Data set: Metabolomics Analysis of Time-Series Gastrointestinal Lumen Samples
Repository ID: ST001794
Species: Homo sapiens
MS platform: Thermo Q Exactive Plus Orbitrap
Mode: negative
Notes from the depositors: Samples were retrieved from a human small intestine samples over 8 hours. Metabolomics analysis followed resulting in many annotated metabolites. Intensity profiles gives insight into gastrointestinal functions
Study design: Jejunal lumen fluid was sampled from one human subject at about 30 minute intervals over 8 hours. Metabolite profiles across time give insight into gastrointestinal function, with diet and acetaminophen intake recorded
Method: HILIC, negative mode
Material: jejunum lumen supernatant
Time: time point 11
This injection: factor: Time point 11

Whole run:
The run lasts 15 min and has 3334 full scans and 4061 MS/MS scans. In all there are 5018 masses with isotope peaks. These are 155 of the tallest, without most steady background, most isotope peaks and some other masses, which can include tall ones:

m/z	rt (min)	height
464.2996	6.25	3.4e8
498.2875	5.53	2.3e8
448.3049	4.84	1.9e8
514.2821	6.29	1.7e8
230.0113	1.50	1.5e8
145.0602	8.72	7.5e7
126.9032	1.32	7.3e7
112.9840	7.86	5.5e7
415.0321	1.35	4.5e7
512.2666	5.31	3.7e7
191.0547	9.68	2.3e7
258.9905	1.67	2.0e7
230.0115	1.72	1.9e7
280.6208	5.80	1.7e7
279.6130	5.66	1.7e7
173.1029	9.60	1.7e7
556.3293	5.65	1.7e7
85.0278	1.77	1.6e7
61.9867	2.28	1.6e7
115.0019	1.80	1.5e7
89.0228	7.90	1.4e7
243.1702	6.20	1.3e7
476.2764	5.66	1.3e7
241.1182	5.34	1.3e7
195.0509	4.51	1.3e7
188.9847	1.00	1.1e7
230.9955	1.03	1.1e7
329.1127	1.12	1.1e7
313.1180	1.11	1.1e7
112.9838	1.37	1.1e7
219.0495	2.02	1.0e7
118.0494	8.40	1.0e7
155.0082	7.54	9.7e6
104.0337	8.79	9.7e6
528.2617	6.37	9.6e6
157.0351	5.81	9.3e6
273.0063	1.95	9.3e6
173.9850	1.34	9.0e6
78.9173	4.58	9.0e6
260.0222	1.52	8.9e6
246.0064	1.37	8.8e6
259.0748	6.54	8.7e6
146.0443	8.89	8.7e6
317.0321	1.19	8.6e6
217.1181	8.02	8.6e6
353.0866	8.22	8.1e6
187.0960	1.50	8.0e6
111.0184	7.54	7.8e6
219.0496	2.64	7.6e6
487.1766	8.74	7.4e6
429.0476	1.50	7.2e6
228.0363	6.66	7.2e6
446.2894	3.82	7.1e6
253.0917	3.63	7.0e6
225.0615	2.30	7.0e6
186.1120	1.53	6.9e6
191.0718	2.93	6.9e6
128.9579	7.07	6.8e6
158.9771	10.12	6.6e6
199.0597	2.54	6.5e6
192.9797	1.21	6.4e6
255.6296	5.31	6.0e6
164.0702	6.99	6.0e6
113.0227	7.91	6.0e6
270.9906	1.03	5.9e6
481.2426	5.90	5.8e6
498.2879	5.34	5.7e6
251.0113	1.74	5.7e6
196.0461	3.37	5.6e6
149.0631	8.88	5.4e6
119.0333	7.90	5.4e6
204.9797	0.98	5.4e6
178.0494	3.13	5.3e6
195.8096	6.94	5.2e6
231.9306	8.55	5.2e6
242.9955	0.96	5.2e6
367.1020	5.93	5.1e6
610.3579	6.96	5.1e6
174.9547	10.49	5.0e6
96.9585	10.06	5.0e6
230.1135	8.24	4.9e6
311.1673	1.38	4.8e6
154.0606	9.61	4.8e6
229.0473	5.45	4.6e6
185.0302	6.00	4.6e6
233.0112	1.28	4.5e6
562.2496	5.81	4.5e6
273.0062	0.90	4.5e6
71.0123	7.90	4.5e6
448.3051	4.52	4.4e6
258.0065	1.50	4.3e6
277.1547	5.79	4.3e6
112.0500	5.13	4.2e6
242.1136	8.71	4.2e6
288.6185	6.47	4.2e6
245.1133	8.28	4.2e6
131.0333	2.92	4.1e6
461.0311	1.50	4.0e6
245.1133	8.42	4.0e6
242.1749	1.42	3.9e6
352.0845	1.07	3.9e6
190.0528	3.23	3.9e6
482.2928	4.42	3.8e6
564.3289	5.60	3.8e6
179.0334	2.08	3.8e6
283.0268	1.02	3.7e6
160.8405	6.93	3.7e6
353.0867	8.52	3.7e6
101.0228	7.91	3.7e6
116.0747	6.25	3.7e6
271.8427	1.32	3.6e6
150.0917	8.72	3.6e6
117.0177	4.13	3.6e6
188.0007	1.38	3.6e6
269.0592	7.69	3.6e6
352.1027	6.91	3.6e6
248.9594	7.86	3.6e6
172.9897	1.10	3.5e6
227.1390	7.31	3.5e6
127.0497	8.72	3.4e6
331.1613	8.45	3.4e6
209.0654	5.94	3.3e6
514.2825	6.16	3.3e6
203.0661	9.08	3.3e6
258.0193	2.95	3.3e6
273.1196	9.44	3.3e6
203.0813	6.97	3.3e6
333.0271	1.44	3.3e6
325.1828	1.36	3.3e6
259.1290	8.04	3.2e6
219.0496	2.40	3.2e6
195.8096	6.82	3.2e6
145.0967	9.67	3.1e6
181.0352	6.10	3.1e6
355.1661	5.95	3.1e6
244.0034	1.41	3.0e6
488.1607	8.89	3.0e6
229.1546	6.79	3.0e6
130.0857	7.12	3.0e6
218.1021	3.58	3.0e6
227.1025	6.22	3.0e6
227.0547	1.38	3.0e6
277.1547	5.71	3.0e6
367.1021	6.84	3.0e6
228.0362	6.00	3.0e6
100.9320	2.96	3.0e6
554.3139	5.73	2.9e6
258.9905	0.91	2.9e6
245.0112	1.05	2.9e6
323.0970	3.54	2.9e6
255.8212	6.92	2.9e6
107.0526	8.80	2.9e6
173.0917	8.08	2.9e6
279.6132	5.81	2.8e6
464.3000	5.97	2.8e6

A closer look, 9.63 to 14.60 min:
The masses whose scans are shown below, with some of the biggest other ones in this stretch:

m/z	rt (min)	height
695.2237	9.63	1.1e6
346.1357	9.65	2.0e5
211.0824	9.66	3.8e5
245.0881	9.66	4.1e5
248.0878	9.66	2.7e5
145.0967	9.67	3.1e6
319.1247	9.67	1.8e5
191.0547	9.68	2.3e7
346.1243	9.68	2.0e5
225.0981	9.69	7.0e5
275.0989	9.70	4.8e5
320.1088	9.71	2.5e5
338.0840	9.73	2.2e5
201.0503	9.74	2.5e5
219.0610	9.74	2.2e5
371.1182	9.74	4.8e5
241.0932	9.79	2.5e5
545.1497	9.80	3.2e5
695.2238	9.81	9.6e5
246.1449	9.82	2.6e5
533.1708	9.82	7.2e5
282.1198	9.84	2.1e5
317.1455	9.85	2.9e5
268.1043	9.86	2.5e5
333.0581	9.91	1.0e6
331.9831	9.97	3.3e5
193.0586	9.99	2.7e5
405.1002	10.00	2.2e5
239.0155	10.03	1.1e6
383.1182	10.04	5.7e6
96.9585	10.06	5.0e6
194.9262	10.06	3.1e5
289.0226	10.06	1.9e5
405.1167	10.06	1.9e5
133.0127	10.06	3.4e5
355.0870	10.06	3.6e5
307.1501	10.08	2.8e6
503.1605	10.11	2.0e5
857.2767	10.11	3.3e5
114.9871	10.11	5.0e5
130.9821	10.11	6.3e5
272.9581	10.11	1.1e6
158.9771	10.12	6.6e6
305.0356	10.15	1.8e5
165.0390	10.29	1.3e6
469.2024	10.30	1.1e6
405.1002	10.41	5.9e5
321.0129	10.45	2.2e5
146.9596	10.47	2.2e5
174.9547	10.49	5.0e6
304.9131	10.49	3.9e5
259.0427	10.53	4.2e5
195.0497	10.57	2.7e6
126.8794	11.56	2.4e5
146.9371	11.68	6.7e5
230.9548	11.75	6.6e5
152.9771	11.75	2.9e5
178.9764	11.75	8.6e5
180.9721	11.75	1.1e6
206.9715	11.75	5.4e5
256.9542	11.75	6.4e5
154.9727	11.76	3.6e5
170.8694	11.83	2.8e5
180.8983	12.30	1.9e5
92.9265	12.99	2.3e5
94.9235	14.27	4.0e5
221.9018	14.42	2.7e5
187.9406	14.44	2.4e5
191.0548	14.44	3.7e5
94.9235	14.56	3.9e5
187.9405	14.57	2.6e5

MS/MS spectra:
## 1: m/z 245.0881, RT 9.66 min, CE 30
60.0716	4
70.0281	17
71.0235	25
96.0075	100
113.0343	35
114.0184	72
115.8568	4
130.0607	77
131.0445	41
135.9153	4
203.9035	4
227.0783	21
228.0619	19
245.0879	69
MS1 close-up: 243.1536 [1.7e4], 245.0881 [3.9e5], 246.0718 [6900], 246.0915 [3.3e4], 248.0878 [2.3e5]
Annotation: Ion formula C8H13N4O5-; adduct and structure open. Estimated probability 1.00. Class: Carboxylic acids and derivatives.
Peaks: 71.0235 = C2H3N2O-; 96.0075 = C4H2NO2-; 113.0343 = C4H5N2O2-; 114.0184 = C4H4NO3-; 130.0607 = C4H8N3O2-; 131.0445 = C4H7N2O3-; 228.0619 = C8H10N3O5- (loss of NH3); 245.0879 = precursor

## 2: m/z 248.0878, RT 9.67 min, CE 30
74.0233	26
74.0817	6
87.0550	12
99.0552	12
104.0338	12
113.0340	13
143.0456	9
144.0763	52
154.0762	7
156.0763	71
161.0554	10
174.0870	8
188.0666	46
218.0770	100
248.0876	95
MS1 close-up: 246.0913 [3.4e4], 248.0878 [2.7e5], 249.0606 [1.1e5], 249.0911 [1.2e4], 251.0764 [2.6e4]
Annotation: Ion formula C8H14N3O6-; adduct and structure open. Estimated probability 1.00.
Peaks: 74.0233 = C2H4NO2-; 87.0550 = C3H7N2O-; 99.0552 = C4H7N2O-; 104.0338 = C3H6NO3-; 113.0340 = C4H5N2O2-; 143.0456 = C5H7N2O3-; 144.0763 = C5H10N3O2-; 156.0763 = C6H10N3O2- (loss of C2H4O4); 161.0554 = C5H9N2O4- (loss of C3H5NO2); 174.0870 = C6H12N3O3- (loss of C2H2O3); 188.0666 = C6H10N3O4- (loss of C2H4O2); 218.0770 = C7H12N3O5- (loss of CH2O); 248.0876 = precursor

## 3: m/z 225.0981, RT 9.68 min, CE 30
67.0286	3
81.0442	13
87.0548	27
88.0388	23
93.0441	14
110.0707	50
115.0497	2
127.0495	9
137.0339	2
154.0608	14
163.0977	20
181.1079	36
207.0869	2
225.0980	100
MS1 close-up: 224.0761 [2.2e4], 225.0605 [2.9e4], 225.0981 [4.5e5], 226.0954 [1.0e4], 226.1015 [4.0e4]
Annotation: Likely formula C9H14N4O3 ([M-H]-, ion C9H13N4O3-). Estimated probability 1.00. Class: Carboxylic acids and derivatives.
Possible structures for C9H14N4O3 [M-H]- (probability): Alanylhistidine, CC(N)C(=O)NC(Cc1cnc[nH]1)C(=O)O (42%); Carnosine, NCCC(=O)NC(Cc1cnc[nH]1)C(=O)O (34%); none of these (24%)
Peaks: 67.0286 = C3H3N2-; 81.0442 = C4H5N2-; 87.0548 = C3H7N2O-; 88.0388 = C3H6NO2-; 93.0441 = C5H5N2-; 110.0707 = C5H8N3-; 127.0495 = C5H7N2O2- (loss of C4H6N2O); 137.0339 = C6H5N2O2- (loss of C3H8N2O); 154.0608 = C6H8N3O2- (loss of C3H5NO); 163.0977 = C8H11N4- (loss of CH2O3); 181.1079 = C8H13N4O- (loss of CO2); 207.0869 = C9H11N4O2- (loss of H2O); 225.0980 = precursor

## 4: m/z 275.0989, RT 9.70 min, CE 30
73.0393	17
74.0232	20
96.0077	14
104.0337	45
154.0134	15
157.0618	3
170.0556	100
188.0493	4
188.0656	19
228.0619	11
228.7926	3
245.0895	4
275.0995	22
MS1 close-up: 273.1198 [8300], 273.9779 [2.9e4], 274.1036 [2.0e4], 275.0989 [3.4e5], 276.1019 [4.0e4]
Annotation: Ion formula C9H15N4O6-; adduct and structure open. Estimated probability 1.00.
Peaks: 73.0393 = C2H5N2O-; 74.0232 = C2H4NO2-; 96.0077 = C4H2NO2-; 104.0337 = C3H6NO3-; 154.0134 = C6H4NO4-; 170.0556 = C6H8N3O3-; 188.0656 = C6H10N3O4- (loss of C3H5NO2); 228.0619 = C8H10N3O5- (loss of CH5NO); 275.0995 = precursor

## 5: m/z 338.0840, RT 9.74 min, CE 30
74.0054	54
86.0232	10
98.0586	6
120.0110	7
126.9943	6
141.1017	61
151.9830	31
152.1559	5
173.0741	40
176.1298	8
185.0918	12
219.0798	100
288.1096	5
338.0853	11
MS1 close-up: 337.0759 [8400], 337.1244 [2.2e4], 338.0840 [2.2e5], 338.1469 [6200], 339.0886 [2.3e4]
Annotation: Likely formula C11H21N3O5S2 ([M-H]-, ion C11H20N3O5S2-). Estimated probability 0.99. Class: Carboxylic acids and derivatives.
Possible structures for C11H21N3O5S2 [M-H]- (probability): CC(C)C(N)C(=O)NC(CSSCC(N)C(=O)O)C(=O)O (in silico) (17%); CC(C)C(NC(=O)C(N)CSSCC(N)C(=O)O)C(=O)O (in silico) (3%); CC(C)C(N)C(=O)C(SSCC(N)C(=O)O)C(N)C(=O)O (3%); NCCCCC(=O)NC(CSSCC(N)C(=O)O)C(=O)O (in silico) (3%); none of these (74%)
Peaks: 74.0054 = C2H4NS-; 86.0232 = C3H4NO2-; 120.0110 = C3H6NO2S-; 141.1017 = C7H13N2O-; 151.9830 = C3H6NO2S2-; 173.0741 = C7H13N2OS-; 185.0918 = C8H13N2O3-; 219.0798 = C8H15N2O3S-; 338.0853 = precursor

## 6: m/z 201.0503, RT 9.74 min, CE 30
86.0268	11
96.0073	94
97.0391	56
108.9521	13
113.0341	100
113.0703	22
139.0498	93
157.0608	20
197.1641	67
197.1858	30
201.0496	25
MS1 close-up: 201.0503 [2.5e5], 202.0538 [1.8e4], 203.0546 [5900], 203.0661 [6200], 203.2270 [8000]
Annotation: Ion formula probably C7H9N2O5-. Estimated probability 0.60.
Peaks: 96.0073 = C4H2NO2-; 97.0391 = C4H5N2O-; 113.0341 = C4H5N2O2- (loss of C3H4O3); 113.0703 = C5H9N2O- (loss of C2O4); 139.0498 = C6H7N2O2- (loss of CH2O3); 157.0608 = C6H9N2O3- (loss of CO2); 201.0496 = precursor

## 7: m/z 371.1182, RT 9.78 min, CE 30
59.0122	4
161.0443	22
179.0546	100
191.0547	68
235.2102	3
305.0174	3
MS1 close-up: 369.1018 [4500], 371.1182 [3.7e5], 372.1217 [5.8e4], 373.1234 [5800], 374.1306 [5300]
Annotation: Ion formula C13H23O12-; adduct and structure open. Estimated probability 0.92.
Peaks: 59.0122 = C2H3O2-; 161.0443 = C6H9O5-; 179.0546 = C6H11O6-; 191.0547 = C7H11O6-

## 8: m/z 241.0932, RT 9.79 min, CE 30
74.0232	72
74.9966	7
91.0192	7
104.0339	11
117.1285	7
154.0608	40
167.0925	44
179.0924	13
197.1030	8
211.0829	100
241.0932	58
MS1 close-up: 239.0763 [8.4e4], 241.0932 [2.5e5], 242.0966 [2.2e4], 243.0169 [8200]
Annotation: Likely formula C9H14N4O4 ([M-H]-, ion C9H13N4O4-). Estimated probability 0.99. Class: Carboxylic acids and derivatives.
Possible structures for C9H14N4O4 [M-H]- (probability): Histidylserine, NC(Cc1c[nH]cn1)C(=O)NC(CO)C(=O)O (16%); none of these (84%)
Peaks: 74.0232 = C2H4NO2-; 104.0339 = C3H6NO3-; 154.0608 = C6H8N3O2- (loss of C3H5NO2); 167.0925 = C7H11N4O- (loss of C2H2O3); 179.0924 = C8H11N4O- (loss of CH2O3); 197.1030 = C8H13N4O2- (loss of CO2); 211.0829 = C8H11N4O3- (loss of CH2O); 241.0932 = precursor

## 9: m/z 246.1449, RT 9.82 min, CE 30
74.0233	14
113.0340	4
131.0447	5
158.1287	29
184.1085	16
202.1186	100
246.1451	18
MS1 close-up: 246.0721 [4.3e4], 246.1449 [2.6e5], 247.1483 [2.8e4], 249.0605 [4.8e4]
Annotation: [M-H]- of C10H21N3O4; probably Lysyl threonine, CC(O)C(NC(=O)C(N)CCCCN)C(=O)O or a near isomer. Estimated probability 0.72. Class: Carboxylic acids and derivatives.
Peaks: 74.0233 = C2H4NO2-; 131.0447 = C4H7N2O3-; 158.1287 = C7H16N3O- (loss of C3H4O3); 202.1186 = C8H16N3O3- (loss of C2H4O); 246.1451 = precursor

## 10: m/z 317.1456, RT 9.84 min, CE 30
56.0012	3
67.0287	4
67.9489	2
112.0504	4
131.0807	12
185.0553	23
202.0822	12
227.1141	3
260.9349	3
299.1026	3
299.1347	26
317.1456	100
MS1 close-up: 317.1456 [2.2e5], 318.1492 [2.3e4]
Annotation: Ion formula C12H21N4O6-; adduct and structure open. Estimated probability 0.99. Class: Carboxylic acids and derivatives.
Peaks: 67.0287 = C3H3N2-; 112.0504 = C4H6N3O-; 131.0807 = C5H11N2O2-; 185.0553 = C7H9N2O4-; 202.0822 = C7H12N3O4-; 299.1347 = C12H19N4O5- (loss of H2O); 317.1456 = precursor

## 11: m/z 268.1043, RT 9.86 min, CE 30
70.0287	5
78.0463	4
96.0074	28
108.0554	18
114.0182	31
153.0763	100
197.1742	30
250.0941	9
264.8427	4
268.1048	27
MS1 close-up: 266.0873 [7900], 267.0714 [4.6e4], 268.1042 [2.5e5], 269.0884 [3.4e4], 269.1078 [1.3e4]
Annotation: Ion formula C10H14N5O4-; adduct and structure open. Estimated probability 1.00. Class: Carboxylic acids and derivatives.
Peaks: 70.0287 = C3H4NO-; 96.0074 = C4H2NO2-; 108.0554 = C5H6N3-; 114.0182 = C4H4NO3-; 153.0763 = C6H9N4O-; 250.0941 = C10H12N5O3- (loss of H2O); 268.1048 = precursor

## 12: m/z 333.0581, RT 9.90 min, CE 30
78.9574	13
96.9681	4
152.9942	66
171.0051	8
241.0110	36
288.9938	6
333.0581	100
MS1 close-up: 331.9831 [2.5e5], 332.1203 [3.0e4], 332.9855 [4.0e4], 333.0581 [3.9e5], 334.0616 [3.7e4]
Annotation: Likely formula C9H19O11P ([M-H]-, ion C9H18O11P-). Estimated probability 1.00. Class: Glycerophospholipids.
Possible structures for C9H19O11P [M-H]- (probability): Glycerylphosphoinositol, O=P(O)(OCC(O)CO)OC1C(O)C(O)C(O)C(O)C1O (49%); O=P(O)(OCC(O)CO)OC1OC(CO)C(O)C(O)C1O (7%); O=P(O)(OC(CO)CO)OC1C(O)C(O)C(O)C(O)C1O (in silico) (3%); none of these (41%)
Peaks: 78.9574 = O3P-; 96.9681 = H2O4P-; 152.9942 = C3H6O5P-; 171.0051 = C3H8O6P-; 241.0110 = C6H10O8P- (loss of C3H8O3); 288.9938 = C6H10O11P- (loss of C3H8); 333.0581 = precursor

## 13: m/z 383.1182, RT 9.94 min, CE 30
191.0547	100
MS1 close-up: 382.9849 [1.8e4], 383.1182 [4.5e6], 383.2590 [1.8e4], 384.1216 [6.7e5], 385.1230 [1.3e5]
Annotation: Ion formula C14H23O12-; adduct and structure open. Estimated probability 0.97.
Peaks: 191.0547 = C7H11O6-

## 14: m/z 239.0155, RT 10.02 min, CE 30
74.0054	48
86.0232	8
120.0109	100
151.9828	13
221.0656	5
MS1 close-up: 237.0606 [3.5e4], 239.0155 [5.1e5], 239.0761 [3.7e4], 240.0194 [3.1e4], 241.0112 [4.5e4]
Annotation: Level 2: Cystine | C6H12N2O4S2 | [M-H]- | NC(CSSCC(N)C(=O)O)C(=O)O. (Carboxylic acids and derivatives).
Peaks: 74.0054 = C2H4NS-; 86.0232 = C3H4NO2-; 120.0109 = C3H6NO2S-; 151.9828 = C3H6NO2S2- (loss of C3H5NO2)

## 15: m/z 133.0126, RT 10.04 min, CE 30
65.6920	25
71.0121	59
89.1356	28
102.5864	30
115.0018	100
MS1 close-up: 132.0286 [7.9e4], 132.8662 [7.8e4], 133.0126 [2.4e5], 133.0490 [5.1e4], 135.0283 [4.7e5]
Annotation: Ion formula C4H5O5-; adduct and structure open. Estimated probability 0.92.
Peaks: 71.0121 = C3H3O2- (loss of CH2O3); 115.0018 = C4H3O4- (loss of H2O)

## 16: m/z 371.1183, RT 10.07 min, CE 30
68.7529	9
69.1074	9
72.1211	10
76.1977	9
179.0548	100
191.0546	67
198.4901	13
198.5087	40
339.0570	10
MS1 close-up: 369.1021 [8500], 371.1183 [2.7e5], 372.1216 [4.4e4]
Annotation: Ion formula probably C13H23O12-. Estimated probability 0.84.
Peaks: 179.0548 = C6H11O6-; 191.0546 = C7H11O6-

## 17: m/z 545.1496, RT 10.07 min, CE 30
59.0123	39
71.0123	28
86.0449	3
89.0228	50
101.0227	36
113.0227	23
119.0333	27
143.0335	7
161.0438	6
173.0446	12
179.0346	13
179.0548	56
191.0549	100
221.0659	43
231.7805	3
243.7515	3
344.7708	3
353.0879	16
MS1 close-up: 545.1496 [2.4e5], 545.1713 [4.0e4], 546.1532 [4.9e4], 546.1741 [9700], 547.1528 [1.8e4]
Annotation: Tentative formulas, best first: C23H29O15- 0.69. If right, neutral C23H30O15, [M-H]-. Assuming C23H29O15-: assigned product ions: 353.0879 C9H21O14-, 221.0659 C8H13O7-, 191.0549 C7H11O6-, 179.0548 C6H11O6-, 179.0346 C9H7O4-, 173.0446 C7H9O5-, 161.0438 C6H9O5-, 143.0335 C6H7O4-, 119.0333 C4H7O4-, 113.0227 C5H5O3-, 101.0227 C4H5O3-, 89.0228 C3H5O3-, 71.0123 C3H3O2-, 59.0123 C2H3O2-. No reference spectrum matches.

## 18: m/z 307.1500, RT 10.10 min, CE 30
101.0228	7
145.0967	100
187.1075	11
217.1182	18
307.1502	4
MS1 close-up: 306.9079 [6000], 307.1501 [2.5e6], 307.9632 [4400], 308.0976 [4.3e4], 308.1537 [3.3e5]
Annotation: Ion formula C12H23N2O7-; adduct and structure open. Estimated probability 1.00. Class: Carboxylic acids and derivatives.
Peaks: 101.0228 = C4H5O3-; 145.0967 = C6H13N2O2-; 187.1075 = C8H15N2O3-; 217.1182 = C9H17N2O4- (loss of C3H6O3); 307.1502 = precursor

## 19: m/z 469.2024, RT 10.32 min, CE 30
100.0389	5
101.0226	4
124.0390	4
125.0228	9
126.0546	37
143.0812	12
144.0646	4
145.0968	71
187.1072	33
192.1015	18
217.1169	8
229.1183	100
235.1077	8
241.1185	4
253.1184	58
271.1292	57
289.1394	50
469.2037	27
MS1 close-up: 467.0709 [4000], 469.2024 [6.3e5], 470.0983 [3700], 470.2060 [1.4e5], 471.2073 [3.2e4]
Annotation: Likely formula C18H34N2O12 ([M-H]-, ion C18H33N2O12-). Estimated probability 0.98.
Possible structures for C18H34N2O12 [M-H]- (probability): NC(CCCCNCC(=O)C(O)C(OC1OC(CO)C(O)C(O)C1O)C(O)CO)C(=O)O (21%); NC(CCCCNCC1(O)OCC(O)C(OC2OC(CO)C(O)C(O)C2O)C1O)C(=O)O (10%); none of these (69%)
Peaks: 100.0389 = C4H6NO2-; 124.0390 = C6H6NO2-; 125.0228 = C6H5O3-; 126.0546 = C6H8NO2-; 143.0812 = C6H11N2O2-; 145.0968 = C6H13N2O2-; 187.1072 = C8H15N2O3-; 192.1015 = C11H14NO2-; 217.1169 = C9H17N2O4-; 229.1183 = C10H17N2O4-; 235.1077 = C12H15N2O3-; 241.1185 = C11H17N2O4-; 253.1184 = C12H17N2O4-; 289.1394 = C12H21N2O6-; 469.2037 = precursor

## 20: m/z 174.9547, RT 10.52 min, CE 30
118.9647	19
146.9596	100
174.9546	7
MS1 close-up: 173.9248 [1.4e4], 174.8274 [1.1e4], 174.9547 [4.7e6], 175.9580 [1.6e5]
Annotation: Probably not a sample metabolite as such: calcium adduct ion, CaC3H3O6-. Estimated probability 0.89.

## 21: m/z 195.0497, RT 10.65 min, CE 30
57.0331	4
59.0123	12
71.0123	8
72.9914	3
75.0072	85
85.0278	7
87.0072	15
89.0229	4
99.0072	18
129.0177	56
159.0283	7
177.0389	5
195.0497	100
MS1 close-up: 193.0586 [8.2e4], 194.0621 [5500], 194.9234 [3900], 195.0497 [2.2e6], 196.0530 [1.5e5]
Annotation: Level 3: C6H12O7 | [M-H]- | Gluconic acid or isomer | O=C(O)C(O)C(O)C(O)C(O)CO A positional isomer or stereoisomer could give the same spectrum. (Organic oxygen compounds / Organooxygen compounds).
Peaks: 57.0331 = C3H5O-; 59.0123 = C2H3O2-; 71.0123 = C3H3O2-; 72.9914 = C2HO3-; 75.0072 = C2H3O3-; 85.0278 = C4H5O2-; 87.0072 = C3H3O3-; 89.0229 = C3H5O3-; 99.0072 = C4H3O3-; 129.0177 = C5H5O4-; 159.0283 = C6H7O5- (loss of 2 H2O); 177.0389 = C6H9O6- (loss of H2O); 195.0497 = precursor

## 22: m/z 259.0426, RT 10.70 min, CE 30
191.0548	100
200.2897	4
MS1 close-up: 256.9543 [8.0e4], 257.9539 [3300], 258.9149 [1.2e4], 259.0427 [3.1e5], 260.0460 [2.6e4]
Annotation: [M-H+HCOONa]- of C7H12O6, probably Quinic acid, O=C(O)C1(O)CC(O)C(O)C(O)C1. Estimated probability 0.77. Class: Organooxygen compounds. Another ion of the same compound would help confirm this.
Peaks: 191.0548 = C7H11O6- quinate

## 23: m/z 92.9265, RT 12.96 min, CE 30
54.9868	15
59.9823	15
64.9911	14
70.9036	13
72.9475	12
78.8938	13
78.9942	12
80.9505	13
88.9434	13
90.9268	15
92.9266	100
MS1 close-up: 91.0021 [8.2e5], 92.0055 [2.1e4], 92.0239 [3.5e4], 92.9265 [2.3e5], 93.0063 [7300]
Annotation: Likely inorganic or metal-containing ion. Estimated probability 0.65.

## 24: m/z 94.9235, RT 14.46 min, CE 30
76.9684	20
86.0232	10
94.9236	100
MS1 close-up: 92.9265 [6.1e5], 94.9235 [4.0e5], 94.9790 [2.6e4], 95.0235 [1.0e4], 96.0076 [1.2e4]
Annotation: Likely inorganic or metal-containing ion. A better scan would help confirm this. Estimated probability 0.74.

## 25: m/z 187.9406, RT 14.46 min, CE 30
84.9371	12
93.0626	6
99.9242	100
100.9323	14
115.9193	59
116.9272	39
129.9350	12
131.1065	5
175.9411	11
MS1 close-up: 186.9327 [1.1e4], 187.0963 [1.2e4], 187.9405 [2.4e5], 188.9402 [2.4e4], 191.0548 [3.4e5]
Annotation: Likely inorganic or metal-containing ion. Estimated probability 0.80.

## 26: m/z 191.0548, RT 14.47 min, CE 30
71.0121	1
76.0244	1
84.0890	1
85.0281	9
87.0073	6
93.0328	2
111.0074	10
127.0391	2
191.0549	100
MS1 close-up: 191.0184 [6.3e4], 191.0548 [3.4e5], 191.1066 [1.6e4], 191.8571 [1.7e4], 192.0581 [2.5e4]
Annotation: [M-H]- of C7H12O6; probably Quinic acid, O=C(O)C1(O)CC(O)C(O)C(O)C1 or a near isomer. Estimated probability 0.86. Class: Organooxygen compounds.
Possible structures for C7H12O6 [M-H]- (probability): Quinic acid, O=C(O)C1(O)CC(O)C(O)C(O)C1 (40%); none of these (60%)
Peaks: 71.0121 = C3H3O2-; 85.0281 = C4H5O2-; 87.0073 = C3H3O3-; 93.0328 = C6H5O-; 111.0074 = C5H3O3-; 127.0391 = C6H7O3- (loss of CH2O2 + H2O); 191.0549 = precursor

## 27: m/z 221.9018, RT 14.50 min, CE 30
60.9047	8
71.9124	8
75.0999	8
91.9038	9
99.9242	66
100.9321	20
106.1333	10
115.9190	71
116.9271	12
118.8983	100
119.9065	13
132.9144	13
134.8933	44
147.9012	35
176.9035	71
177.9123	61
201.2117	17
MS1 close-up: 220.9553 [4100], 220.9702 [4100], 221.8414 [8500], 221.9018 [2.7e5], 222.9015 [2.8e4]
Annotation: Likely inorganic or metal-containing ion. Estimated probability 0.80.

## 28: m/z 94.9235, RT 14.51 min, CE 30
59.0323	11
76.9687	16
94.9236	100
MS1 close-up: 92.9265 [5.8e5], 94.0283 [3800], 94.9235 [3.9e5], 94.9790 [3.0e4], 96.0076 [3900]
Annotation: Likely inorganic or metal-containing ion. A better scan would help confirm this. Estimated probability 0.75.

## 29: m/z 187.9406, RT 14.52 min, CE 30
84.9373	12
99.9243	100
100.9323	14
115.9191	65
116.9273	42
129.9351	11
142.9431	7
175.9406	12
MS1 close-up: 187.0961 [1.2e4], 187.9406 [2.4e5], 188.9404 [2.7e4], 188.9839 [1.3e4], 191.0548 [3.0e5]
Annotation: Likely inorganic or metal-containing ion. Estimated probability 0.80.

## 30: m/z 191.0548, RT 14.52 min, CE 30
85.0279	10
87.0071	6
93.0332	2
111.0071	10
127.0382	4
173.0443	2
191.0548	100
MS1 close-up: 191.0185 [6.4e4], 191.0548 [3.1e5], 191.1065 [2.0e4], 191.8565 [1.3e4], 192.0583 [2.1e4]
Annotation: [M-H]- of C7H12O6; probably Quinic acid, O=C(O)C1(O)CC(O)C(O)C(O)C1 or a near isomer. Estimated probability 0.86. Class: Organooxygen compounds.
Possible structures for C7H12O6 [M-H]- (probability): Quinic acid, O=C(O)C1(O)CC(O)C(O)C(O)C1 (40%); none of these (60%)
Peaks: 85.0279 = C4H5O2-; 87.0071 = C3H3O3-; 93.0332 = C6H5O-; 111.0071 = C5H3O3-; 127.0382 = C6H7O3- (loss of CH2O2 + H2O); 173.0443 = C7H9O5- (loss of H2O); 191.0548 = precursor

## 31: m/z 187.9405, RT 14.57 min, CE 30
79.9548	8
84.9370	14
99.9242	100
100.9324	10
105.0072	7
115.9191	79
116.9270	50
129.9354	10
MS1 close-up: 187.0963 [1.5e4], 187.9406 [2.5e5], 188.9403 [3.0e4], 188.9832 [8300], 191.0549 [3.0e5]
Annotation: Likely inorganic or metal-containing ion. Estimated probability 0.80.

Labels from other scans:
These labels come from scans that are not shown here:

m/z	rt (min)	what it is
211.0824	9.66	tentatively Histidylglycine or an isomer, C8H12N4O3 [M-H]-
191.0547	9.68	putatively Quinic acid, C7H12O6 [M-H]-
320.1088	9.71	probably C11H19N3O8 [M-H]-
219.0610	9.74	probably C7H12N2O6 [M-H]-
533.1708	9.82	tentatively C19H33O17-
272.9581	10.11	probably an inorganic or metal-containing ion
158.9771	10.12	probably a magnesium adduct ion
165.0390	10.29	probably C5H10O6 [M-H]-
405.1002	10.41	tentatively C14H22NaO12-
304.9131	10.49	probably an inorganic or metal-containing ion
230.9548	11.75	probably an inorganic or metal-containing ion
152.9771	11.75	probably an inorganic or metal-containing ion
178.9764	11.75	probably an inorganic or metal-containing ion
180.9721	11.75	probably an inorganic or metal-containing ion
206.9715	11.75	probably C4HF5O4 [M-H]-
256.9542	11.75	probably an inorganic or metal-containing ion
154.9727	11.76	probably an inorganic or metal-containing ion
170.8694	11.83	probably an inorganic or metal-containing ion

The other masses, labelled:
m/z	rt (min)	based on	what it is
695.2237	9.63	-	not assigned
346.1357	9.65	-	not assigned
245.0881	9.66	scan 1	C8H13N4O5-
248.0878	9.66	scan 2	C8H14N3O6-
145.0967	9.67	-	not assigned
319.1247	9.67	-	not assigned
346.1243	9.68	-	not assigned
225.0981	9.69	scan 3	probably C9H14N4O3 [M-H]-
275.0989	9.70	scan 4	C9H15N4O6-
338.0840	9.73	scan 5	probably C11H21N3O5S2 [M-H]-
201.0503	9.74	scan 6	tentatively C7H9N2O5-
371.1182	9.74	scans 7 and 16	C13H23O12-
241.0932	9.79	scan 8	probably C9H14N4O4 [M-H]-
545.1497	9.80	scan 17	not assigned
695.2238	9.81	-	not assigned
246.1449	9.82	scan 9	likely Lysyl threonine or an isomer, C10H21N3O4 [M-H]-
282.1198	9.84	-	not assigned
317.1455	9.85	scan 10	C12H21N4O6-
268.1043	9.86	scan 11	C10H14N5O4-
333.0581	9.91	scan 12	probably C9H19O11P [M-H]-
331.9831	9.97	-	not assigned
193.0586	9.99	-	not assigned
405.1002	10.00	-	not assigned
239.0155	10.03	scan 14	putatively Cystine, C6H12N2O4S2 [M-H]-
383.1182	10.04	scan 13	C14H23O12-
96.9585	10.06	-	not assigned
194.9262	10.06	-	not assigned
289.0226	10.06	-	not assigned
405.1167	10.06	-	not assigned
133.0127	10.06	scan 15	C4H5O5-
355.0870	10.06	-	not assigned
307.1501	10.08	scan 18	C12H23N2O7-
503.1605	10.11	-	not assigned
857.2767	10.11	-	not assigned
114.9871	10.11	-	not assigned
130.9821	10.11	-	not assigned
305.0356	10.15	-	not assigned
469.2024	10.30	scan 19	probably C18H34N2O12 [M-H]-
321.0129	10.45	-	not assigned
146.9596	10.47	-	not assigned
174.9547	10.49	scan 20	probably a calcium adduct ion
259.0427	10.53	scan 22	likely Quinic acid, C7H12O6 [M-H+HCOONa]-
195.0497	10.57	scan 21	tentatively Gluconic acid or an isomer, C6H12O7 [M-H]-
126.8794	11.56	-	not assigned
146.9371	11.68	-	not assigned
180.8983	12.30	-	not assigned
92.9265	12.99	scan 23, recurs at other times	probably an inorganic or metal-containing ion (perhaps background, or a peak's tail)
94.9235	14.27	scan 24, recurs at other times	probably an inorganic or metal-containing ion (perhaps background, or a peak's tail)
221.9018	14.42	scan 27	probably an inorganic or metal-containing ion
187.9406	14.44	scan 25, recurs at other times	probably an inorganic or metal-containing ion (perhaps background, or a peak's tail)
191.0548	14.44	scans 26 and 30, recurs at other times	likely Quinic acid or an isomer, C7H12O6 [M-H]- (perhaps background, or a peak's tail)
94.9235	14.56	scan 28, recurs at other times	probably an inorganic or metal-containing ion (perhaps background, or a peak's tail)
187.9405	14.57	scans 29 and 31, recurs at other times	probably an inorganic or metal-containing ion (perhaps background, or a peak's tail)